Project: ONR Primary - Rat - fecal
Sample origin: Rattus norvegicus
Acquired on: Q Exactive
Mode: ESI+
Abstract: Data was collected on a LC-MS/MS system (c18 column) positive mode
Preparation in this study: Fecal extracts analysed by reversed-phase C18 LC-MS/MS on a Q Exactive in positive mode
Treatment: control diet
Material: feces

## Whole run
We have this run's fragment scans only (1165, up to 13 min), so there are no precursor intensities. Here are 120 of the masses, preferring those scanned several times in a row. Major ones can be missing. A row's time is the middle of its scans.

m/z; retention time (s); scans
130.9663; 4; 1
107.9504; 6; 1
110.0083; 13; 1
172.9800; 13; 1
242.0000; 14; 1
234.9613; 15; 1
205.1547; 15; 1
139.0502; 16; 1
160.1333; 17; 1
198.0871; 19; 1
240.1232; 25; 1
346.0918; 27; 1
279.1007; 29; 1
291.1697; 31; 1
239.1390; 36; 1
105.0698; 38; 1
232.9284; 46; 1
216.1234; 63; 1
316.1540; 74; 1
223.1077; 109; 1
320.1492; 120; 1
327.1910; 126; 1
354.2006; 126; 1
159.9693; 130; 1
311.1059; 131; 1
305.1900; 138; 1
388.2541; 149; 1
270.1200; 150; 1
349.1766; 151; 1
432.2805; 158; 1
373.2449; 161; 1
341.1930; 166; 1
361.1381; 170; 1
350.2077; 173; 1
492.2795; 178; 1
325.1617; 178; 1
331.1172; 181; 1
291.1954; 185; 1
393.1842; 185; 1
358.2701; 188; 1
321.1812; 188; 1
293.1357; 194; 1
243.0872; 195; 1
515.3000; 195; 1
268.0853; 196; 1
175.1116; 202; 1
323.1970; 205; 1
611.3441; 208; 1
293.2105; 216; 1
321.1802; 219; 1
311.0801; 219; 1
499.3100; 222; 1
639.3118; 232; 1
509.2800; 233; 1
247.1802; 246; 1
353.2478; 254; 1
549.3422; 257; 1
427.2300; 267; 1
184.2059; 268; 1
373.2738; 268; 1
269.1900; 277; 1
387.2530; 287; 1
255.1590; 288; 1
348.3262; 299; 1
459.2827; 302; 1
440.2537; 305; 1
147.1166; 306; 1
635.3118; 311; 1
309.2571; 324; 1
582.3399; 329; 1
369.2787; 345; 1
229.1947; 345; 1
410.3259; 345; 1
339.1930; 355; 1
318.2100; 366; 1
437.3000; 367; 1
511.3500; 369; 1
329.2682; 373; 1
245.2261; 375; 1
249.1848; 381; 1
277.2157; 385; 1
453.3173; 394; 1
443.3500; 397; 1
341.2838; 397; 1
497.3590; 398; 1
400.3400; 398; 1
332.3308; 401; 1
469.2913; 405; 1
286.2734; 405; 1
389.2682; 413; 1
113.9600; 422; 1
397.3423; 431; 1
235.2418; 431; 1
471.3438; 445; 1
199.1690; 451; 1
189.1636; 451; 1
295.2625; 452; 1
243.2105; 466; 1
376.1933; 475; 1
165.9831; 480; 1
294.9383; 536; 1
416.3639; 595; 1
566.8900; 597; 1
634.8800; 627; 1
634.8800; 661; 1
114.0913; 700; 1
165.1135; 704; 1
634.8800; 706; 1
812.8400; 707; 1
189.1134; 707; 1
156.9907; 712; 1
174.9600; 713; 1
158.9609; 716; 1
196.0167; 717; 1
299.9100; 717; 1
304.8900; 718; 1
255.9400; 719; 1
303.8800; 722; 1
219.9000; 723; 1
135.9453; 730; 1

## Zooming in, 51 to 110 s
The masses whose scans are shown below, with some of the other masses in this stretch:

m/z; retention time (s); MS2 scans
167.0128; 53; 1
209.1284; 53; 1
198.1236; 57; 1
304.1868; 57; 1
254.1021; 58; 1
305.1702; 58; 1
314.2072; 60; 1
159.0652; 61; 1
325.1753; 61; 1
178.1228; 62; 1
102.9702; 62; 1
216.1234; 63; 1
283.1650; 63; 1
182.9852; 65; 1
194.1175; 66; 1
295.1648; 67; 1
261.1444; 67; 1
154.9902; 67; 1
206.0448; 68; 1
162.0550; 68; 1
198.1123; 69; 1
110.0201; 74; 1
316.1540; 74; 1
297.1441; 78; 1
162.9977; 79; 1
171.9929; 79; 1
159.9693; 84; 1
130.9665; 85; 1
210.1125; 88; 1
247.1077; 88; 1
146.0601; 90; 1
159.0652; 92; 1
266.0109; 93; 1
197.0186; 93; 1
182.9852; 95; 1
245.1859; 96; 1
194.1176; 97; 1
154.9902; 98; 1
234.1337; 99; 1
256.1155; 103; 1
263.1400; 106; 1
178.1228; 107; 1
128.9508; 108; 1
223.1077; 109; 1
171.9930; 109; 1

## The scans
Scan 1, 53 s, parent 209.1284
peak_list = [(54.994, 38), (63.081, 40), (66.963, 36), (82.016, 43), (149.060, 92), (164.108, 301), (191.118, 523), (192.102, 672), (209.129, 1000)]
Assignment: Ion formula C11H17N2O2+; adduct and structure open. (p = 1.00).
Peaks: 149.060 C9H9O2+ loss of C2H8N2; 164.108 C10H14NO+ loss of CH3NO; 191.118 C11H15N2O+ loss of H2O; 192.102 C11H14NO2+ loss of NH3; 209.129 C11H17N2O2+ (precursor)

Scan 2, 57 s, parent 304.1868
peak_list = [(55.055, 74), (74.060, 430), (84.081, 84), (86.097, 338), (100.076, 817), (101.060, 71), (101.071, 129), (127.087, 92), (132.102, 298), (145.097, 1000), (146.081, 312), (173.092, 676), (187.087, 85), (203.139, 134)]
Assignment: C13H26N3O5+; most likely C13H25N3O5 as [M+H]+. No structure assigned. (p = 0.96). Likely class: Polypeptides.
Chance of each structure for C13H25N3O5 [M+H]+: Ala-Thr-Leu, CC(C)CC(NC(=O)C(NC(=O)C(C)N)C(C)O)C(=O)O (10%); Thr-Ala-Leu, CC(C)CC(NC(=O)C(C)NC(=O)C(N)C(C)O)C(=O)O (6%); Ala-Thr-Ile, CCC(C)C(NC(=O)C(NC(=O)C(C)N)C(C)O)C(=O)O (4%); something else (80%)
Peaks: 55.055 C4H7+; 74.060 C3H8NO+; 84.081 C5H10N+; 86.097 C5H12N+; 100.076 C5H10NO+; 101.060 C5H9O2+; 101.071 C4H9N2O+; 127.087 C6H11N2O+ loss of C7H15NO4; 132.102 C6H14NO2+ loss of C7H12N2O3; 145.097 C6H13N2O2+ loss of C7H13NO3; 146.081 C6H12NO3+ loss of C7H14N2O2; 173.092 C7H13N2O3+ loss of C6H13NO2; 187.087 C11H11N2O+; 203.139 C9H19N2O3+ loss of C4H7NO2

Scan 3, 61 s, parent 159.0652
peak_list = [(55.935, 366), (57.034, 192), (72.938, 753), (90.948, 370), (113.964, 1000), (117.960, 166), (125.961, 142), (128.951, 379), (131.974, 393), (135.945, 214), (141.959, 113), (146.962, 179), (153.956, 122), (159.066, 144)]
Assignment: Tentative composition C7H11O4+. This spectrum alone may not be enough to confirm it. Much of the strong signal is not assigned to this ion.

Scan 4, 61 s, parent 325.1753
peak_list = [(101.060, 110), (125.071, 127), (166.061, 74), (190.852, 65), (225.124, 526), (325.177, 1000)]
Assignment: C16H25N2O5+; most likely C16H24N2O5 as [M+H]+. No structure assigned. This scan alone may not settle the call. (p = 0.71).
Peaks: 101.060 C5H9O2+; 125.071 C6H9N2O+; 225.124 C11H17N2O3+ loss of C5H8O2; 325.177 C16H25N2O5+ (precursor)

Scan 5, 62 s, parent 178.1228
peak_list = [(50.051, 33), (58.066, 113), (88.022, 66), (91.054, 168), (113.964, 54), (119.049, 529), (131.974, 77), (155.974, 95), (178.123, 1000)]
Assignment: Ion formula C11H16NO+; adduct and structure open. (p = 1.00).
Chance of each structure for C11H16NO [M]+: trimethyl(phenacyl)azanium, C[N+](C)(C)CC(=O)c1ccccc1 (23%); (3-formylphenyl)methyl-trimethylazanium, C[N+](C)(C)Cc1cccc(C=O)c1 (18%); (2-formylphenyl)methyl-trimethylazanium, C[N+](C)(C)Cc1ccccc1C=O (17%); (4-formylphenyl)methyl-trimethylazanium, C[N+](C)(C)Cc1ccc(C=O)cc1 (4%); something else (38%)
Peaks: 58.066 C3H8N+ loss of C8H8O; 91.054 C7H7+ loss of C4H9NO; 119.049 C8H7O+ loss of C3H9N; 178.123 C11H16NO+ (precursor)

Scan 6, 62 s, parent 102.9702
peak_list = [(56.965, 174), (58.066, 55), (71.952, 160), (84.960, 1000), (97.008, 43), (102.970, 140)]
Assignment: Likely inorganic or metal-containing ion. (p = 0.80)

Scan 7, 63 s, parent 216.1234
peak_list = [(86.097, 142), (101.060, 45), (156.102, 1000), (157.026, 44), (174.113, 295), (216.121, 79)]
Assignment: C10H18NO4+; most likely C10H17NO4 as [M+H]+. No structure assigned. (p = 0.85).
Peaks: 86.097 C5H12N+ loss of C5H6O4; 101.060 C5H9O2+ loss of C5H9NO2; 156.102 C8H14NO2+ loss of C2H4O2; 174.113 C8H16NO3+ loss of C2H2O; 216.121 C10H18NO4+ (precursor)

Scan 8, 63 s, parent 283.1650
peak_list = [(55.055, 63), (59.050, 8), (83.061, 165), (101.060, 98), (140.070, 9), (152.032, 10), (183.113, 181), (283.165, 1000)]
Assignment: Tentative composition C14H23N2O4+. (p = 0.62).
Chance of each structure for C14H23N2O4 [M]+: Cc1n(CCCCC(=O)O)cc[n+]1CCCCC(=O)O (in silico) (16%); something else (84%)
Peaks: 55.055 C4H7+; 59.050 C3H7O+; 83.061 C4H7N2+; 101.060 C5H9O2+ loss of C9H14N2O2; 140.070 C7H10NO2+ loss of C7H13NO2; 183.113 C9H15N2O2+ loss of C5H8O2; 283.165 C14H23N2O4+ (precursor)

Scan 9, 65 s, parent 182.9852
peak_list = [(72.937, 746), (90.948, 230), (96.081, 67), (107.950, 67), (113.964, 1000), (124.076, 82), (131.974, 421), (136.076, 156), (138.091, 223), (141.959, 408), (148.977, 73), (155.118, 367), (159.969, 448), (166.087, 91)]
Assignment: Likely inorganic or metal-containing ion. (p = 0.80)

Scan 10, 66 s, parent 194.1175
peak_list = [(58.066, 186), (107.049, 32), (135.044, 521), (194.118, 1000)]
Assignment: Tentatively (4-carboxyphenyl)methyl-trimethylazanium, C[N+](C)(C)Cc1ccc(C(=O)O)cc1 or a related isomer (C11H16NO2, [M]+). (p = 0.52).
Chance of each structure for C11H16NO2 [M]+: (4-carboxyphenyl)methyl-trimethylazanium, C[N+](C)(C)Cc1ccc(C(=O)O)cc1 (48%); (3-carboxyphenyl)methyl-trimethylazanium, C[N+](C)(C)Cc1cccc(C(=O)O)c1 (6%); something else (46%)
Peaks: 58.066 C3H8N+ loss of C8H8O2; 107.049 C7H7O+ loss of C4H9NO; 135.044 C8H7O2+ loss of C3H9N; 194.118 C11H16NO2+ (precursor)

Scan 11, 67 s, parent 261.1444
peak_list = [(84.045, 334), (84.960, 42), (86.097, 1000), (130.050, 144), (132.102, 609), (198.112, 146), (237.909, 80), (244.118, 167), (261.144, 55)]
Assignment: [M+H]+, C11H20N2O5, C(N)(CCC(=O)NC(CC(C)C)C(=O)O)C(=O)O, gamma-Glutamylleucine [level 2] A positional isomer or stereoisomer could give the same spectrum.
Peaks: 84.045 C4H6NO+ loss of C7H15NO4; 86.097 C5H12N+ loss of C6H9NO5; 130.050 C5H8NO3+ loss of C6H13NO2; 132.102 C6H14NO2+ loss of C5H7NO3; 198.112 C10H16NO3+ loss of CH5NO2; 244.118 C11H18NO5+ loss of NH3; 261.144 C11H21N2O5+ (precursor)

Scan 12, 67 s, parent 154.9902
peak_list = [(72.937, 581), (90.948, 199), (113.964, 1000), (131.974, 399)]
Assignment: Likely inorganic or metal-containing ion. (p = 0.80)

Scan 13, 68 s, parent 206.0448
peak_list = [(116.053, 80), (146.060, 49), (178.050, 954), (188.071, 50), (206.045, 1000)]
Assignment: [M+H]+ of C10H7NO4, probably xanthurenic acid, O=C(O)c1cc(O)c2cccc(O)c2n1. (p = 0.72). Likely class: Quinolines and derivatives.
Chance of each structure for C10H7NO4 [M+H]+: xanthurenic acid, O=C(O)c1cc(O)c2cccc(O)c2n1 (72%); something else (28%)
Peaks: 178.050 C9H8NO3+ loss of CO; 206.045 C10H8NO4+ (precursor)

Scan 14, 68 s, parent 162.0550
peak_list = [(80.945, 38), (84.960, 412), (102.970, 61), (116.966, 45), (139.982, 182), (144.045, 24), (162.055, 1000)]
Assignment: Reads as magnesium adduct ion (MgC3H12N3OS+). (p = 0.56)

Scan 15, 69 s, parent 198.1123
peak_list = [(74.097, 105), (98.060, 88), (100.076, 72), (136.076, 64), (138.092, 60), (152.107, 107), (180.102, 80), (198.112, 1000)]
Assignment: Ion formula C10H16NO3+; adduct and structure open. (p = 1.00).
Peaks: 74.097 C4H12N+ loss of C6H4O3; 98.060 C5H8NO+ loss of C5H8O2; 100.076 C5H10NO+ loss of C5H6O2; 136.076 C8H10NO+ loss of C2H6O2; 138.092 C8H12NO+ loss of C2H4O2; 152.107 C9H14NO+ loss of CH2O2; 180.102 C10H14NO2+ loss of H2O; 198.112 C10H16NO3+ (precursor)

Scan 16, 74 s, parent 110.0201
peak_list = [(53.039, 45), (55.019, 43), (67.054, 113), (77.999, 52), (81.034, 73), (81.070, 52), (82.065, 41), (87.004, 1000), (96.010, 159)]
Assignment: Likely inorganic or metal-containing ion. This scan alone may not settle the call. (p = 0.90)

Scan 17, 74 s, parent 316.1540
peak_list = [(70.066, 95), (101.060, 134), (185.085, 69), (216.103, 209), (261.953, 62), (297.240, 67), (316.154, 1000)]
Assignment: Tentative composition C18H22NO4+.

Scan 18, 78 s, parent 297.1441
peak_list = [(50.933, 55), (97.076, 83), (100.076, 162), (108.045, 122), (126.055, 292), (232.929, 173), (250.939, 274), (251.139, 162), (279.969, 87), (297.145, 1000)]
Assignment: Tentative composition C14H21N2O5+. (p = 0.66).
Peaks: 97.076 C5H9N2+; 100.076 C5H10NO+ loss of C9H11NO4; 108.045 C6H6NO+ loss of C8H15NO4; 126.055 C6H8NO2+ loss of C8H13NO3; 251.139 C13H19N2O3+ loss of CH2O2; 297.145 C14H21N2O5+ (precursor)

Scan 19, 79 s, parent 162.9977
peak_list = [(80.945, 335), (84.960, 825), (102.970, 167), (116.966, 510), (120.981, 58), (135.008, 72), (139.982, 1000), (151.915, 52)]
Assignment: Likely inorganic or metal-containing ion. This scan alone may not settle the call. (p = 0.78)

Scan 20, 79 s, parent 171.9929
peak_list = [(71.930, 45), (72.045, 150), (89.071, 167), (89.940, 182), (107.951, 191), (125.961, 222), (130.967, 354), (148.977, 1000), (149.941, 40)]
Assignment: Likely inorganic or metal-containing ion. (p = 0.80)

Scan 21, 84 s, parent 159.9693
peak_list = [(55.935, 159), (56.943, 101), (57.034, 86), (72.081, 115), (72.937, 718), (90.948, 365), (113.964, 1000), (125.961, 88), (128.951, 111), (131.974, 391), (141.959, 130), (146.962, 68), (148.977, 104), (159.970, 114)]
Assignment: Likely inorganic or metal-containing ion. (p = 0.80)

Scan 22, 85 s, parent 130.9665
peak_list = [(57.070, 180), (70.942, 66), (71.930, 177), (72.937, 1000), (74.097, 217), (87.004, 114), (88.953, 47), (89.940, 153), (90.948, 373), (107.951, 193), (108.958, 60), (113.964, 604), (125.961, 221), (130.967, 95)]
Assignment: Likely inorganic or metal-containing ion. (p = 0.80)

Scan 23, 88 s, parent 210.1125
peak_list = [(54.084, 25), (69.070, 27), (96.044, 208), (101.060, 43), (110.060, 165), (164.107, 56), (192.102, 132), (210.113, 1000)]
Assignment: Ion formula C11H16NO3+; adduct and structure open. (p = 1.00).
Peaks: 69.070 C5H9+ loss of C6H7NO3; 96.044 C5H6NO+ loss of C6H10O2; 101.060 C5H9O2+ loss of C6H7NO; 110.060 C6H8NO+ loss of C5H8O2; 164.107 C10H14NO+ loss of CH2O2; 192.102 C11H14NO2+ loss of H2O; 210.113 C11H16NO3+ (precursor)

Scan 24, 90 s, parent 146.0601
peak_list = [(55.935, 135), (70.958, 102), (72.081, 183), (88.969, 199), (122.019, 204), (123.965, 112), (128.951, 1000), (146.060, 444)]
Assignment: Ion formula C9H8NO+; adduct and structure open. This scan alone may not settle the call. Much of the strong signal is not assigned to this ion.

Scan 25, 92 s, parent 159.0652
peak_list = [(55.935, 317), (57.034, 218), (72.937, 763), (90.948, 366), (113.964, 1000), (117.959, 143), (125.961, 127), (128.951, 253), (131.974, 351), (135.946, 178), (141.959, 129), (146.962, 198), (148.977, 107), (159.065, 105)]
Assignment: Tentative composition C7H11O4+. This spectrum alone may not be enough to confirm it. Much of the strong signal is not assigned to this ion.

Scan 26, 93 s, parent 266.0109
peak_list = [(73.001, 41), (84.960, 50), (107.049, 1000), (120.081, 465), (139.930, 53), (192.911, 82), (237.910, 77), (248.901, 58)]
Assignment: By mass alone: 107.049 C7H7O+. Formula: undetermined. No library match.

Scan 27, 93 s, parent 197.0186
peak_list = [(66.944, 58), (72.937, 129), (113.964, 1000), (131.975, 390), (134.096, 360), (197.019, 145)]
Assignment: Likely inorganic or metal-containing ion. (p = 0.80)

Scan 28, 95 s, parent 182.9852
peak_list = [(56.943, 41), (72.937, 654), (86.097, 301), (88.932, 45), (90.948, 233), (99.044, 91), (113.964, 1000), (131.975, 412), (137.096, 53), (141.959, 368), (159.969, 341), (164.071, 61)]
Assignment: Likely inorganic or metal-containing ion. (p = 0.80)

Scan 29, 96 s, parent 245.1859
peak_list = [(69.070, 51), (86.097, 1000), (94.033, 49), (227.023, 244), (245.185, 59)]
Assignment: C12H25N2O3+; most likely C12H24N2O3 as [M+H]+. No structure assigned. (p = 0.88). Likely class: Carboxylic acids and derivatives.
Chance of each structure for C12H24N2O3 [M+H]+: H-Leu-Ile-OH, CCC(C)C(NC(=O)C(N)CC(C)C)C(=O)O (25%); Leucylleucine, CC(C)CC(N)C(=O)NC(CC(C)C)C(=O)O (7%); H-Ile-Leu-OH, CCC(C)C(N)C(=O)NC(CC(C)C)C(=O)O (5%); 2-(2-aminohexanoylamino)-4-methylpentanoic acid, CCCCC(N)C(=O)NC(CC(C)C)C(=O)O (3%); something else (60%)
Peaks: 69.070 C5H9+ loss of C7H16N2O3; 86.097 C5H12N+ loss of C7H13NO3; 245.185 C12H25N2O3+ (precursor)

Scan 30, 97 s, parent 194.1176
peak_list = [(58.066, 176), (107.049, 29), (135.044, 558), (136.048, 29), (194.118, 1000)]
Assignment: Tentatively (4-carboxyphenyl)methyl-trimethylazanium, C[N+](C)(C)Cc1ccc(C(=O)O)cc1 or a related isomer (C11H16NO2, [M]+). (p = 0.52).
Chance of each structure for C11H16NO2 [M]+: (4-carboxyphenyl)methyl-trimethylazanium, C[N+](C)(C)Cc1ccc(C(=O)O)cc1 (48%); (3-carboxyphenyl)methyl-trimethylazanium, C[N+](C)(C)Cc1cccc(C(=O)O)c1 (6%); something else (46%)
Peaks: 58.066 C3H8N+ loss of C8H8O2; 107.049 C7H7O+ loss of C4H9NO; 135.044 C8H7O2+ loss of C3H9N; 194.118 C11H16NO2+ (precursor)

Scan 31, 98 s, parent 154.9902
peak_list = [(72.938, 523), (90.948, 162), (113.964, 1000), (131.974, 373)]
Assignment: Likely inorganic or metal-containing ion. (p = 0.80)

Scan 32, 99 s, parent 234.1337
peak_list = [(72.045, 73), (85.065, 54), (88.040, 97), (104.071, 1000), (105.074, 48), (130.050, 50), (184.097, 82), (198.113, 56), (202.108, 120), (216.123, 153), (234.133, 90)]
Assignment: [M+H]+ of C10H19NO5; best candidate, uncertain: Methyl pantothenate, COC(=O)CCNC(=O)C(O)C(C)(C)CO. (p = 0.65). Likely class: Carboxylic acids and derivatives.
Chance of each structure for C10H19NO5 [M+H]+: Methyl pantothenate, COC(=O)CCNC(=O)C(O)C(C)(C)CO (65%); something else (35%)
Peaks: 72.045 C3H6NO+ loss of C7H14O4; 85.065 C5H9O+ loss of C5H11NO4; 88.040 C3H6NO2+ loss of C7H14O3; 104.071 C4H10NO2+ loss of C6H10O3; 130.050 C5H8NO3+ loss of C5H12O2; 184.097 C9H14NO3+; 198.113 C10H16NO3+ loss of 2 H2O; 202.108 C9H16NO4+ loss of CH4O; 216.123 C10H18NO4+ loss of H2O; 234.133 C10H20NO5+ (precursor)

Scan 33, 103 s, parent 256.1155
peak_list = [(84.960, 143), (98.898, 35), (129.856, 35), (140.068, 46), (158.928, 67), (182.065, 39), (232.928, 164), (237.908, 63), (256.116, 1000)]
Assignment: Elutes with scan 32, and together they fit one molecule, C10H19NO5, as [M+H]+ there and [M+Na]+ here. So this ion is probably C10H19NNaO5+.

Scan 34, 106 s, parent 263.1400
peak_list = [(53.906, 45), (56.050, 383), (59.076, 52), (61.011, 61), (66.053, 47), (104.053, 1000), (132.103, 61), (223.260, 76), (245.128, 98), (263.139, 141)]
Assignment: By mass alone: 56.050 C3H6N+. Formula: undetermined. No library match.

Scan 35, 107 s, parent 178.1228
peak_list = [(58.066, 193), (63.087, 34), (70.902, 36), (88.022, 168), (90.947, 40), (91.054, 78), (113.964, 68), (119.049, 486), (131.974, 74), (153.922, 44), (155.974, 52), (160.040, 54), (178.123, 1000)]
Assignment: Ion formula C11H16NO+; adduct and structure open. This scan alone may not settle the call. (p = 0.98).
Peaks: 58.066 C3H8N+ loss of C8H8O; 91.054 C7H7+ loss of C4H9NO; 119.049 C8H7O+ loss of C3H9N; 178.123 C11H16NO+ (precursor)

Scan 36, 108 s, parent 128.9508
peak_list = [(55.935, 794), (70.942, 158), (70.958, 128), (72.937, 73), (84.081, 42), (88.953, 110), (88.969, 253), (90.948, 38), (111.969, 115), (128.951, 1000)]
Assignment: Likely inorganic or metal-containing ion. (p = 0.80)

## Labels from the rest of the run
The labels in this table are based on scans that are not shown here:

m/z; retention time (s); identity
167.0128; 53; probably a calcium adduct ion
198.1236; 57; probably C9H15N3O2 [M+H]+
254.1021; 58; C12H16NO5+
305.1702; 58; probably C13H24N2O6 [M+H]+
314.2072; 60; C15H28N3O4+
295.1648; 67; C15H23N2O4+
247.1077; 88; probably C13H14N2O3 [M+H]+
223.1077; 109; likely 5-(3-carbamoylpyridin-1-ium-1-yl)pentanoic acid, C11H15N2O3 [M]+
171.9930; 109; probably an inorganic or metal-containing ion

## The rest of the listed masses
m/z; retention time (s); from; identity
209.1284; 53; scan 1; C11H17N2O2+
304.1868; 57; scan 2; probably C13H25N3O5 [M+H]+
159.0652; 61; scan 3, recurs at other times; tentatively C7H11O4+ (the spectrum may be mixed) (perhaps background, or a peak's tail)
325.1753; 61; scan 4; probably C16H24N2O5 [M+H]+
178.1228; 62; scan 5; C11H16NO+
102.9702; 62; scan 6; probably an inorganic or metal-containing ion
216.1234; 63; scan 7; probably C10H17NO4 [M+H]+
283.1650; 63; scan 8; tentatively C14H23N2O4+
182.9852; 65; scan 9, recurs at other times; probably an inorganic or metal-containing ion (perhaps background, or a peak's tail)
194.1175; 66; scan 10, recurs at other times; tentatively (4-carboxyphenyl)methyl-trimethylazanium or an isomer, C11H16NO2 [M]+, usually a lab contaminant (perhaps background, or a peak's tail)
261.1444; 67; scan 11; putatively gamma-Glutamylleucine or an isomer, C11H20N2O5 [M+H]+
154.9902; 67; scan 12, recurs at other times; probably an inorganic or metal-containing ion (perhaps background, or a peak's tail)
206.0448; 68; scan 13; likely xanthurenic acid, C10H7NO4 [M+H]+
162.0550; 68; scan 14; probably a magnesium adduct ion
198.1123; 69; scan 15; C10H16NO3+
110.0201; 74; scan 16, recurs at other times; probably an inorganic or metal-containing ion (perhaps background, or a peak's tail)
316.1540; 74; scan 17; tentatively C18H22NO4+
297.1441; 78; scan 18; tentatively C14H21N2O5+
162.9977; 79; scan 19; probably an inorganic or metal-containing ion
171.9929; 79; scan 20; probably an inorganic or metal-containing ion
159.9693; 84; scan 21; probably an inorganic or metal-containing ion
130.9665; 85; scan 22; probably an inorganic or metal-containing ion
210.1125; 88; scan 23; C11H16NO3+
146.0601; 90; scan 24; probably C9H8NO+ (the spectrum may be mixed)
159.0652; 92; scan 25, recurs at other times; tentatively C7H11O4+ (the spectrum may be mixed) (perhaps background, or a peak's tail)
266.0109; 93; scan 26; unknown
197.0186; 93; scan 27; probably an inorganic or metal-containing ion
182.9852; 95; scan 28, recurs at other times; probably an inorganic or metal-containing ion (perhaps background, or a peak's tail)
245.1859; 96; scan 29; probably C12H24N2O3 [M+H]+
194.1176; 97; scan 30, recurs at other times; tentatively (4-carboxyphenyl)methyl-trimethylazanium or an isomer, C11H16NO2 [M]+, usually a lab contaminant (perhaps background, or a peak's tail)
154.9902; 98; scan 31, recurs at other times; probably an inorganic or metal-containing ion (perhaps background, or a peak's tail)
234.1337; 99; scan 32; tentatively Methyl pantothenate, C10H19NO5 [M+H]+
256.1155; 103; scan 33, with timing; probably [M+Na]+ of the molecule that gives 234.1337 (tentatively Methyl pantothenate)
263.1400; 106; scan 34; unknown
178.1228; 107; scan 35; probably C11H16NO+
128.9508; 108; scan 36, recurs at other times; probably an inorganic or metal-containing ion (perhaps background, or a peak's tail)

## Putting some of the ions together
- At 99 s, 2 masses probably come from one molecule, tentatively Methyl pantothenate (C10H19NO5): 234.1337 [M+H]+ and 256.1155 [M+Na]+.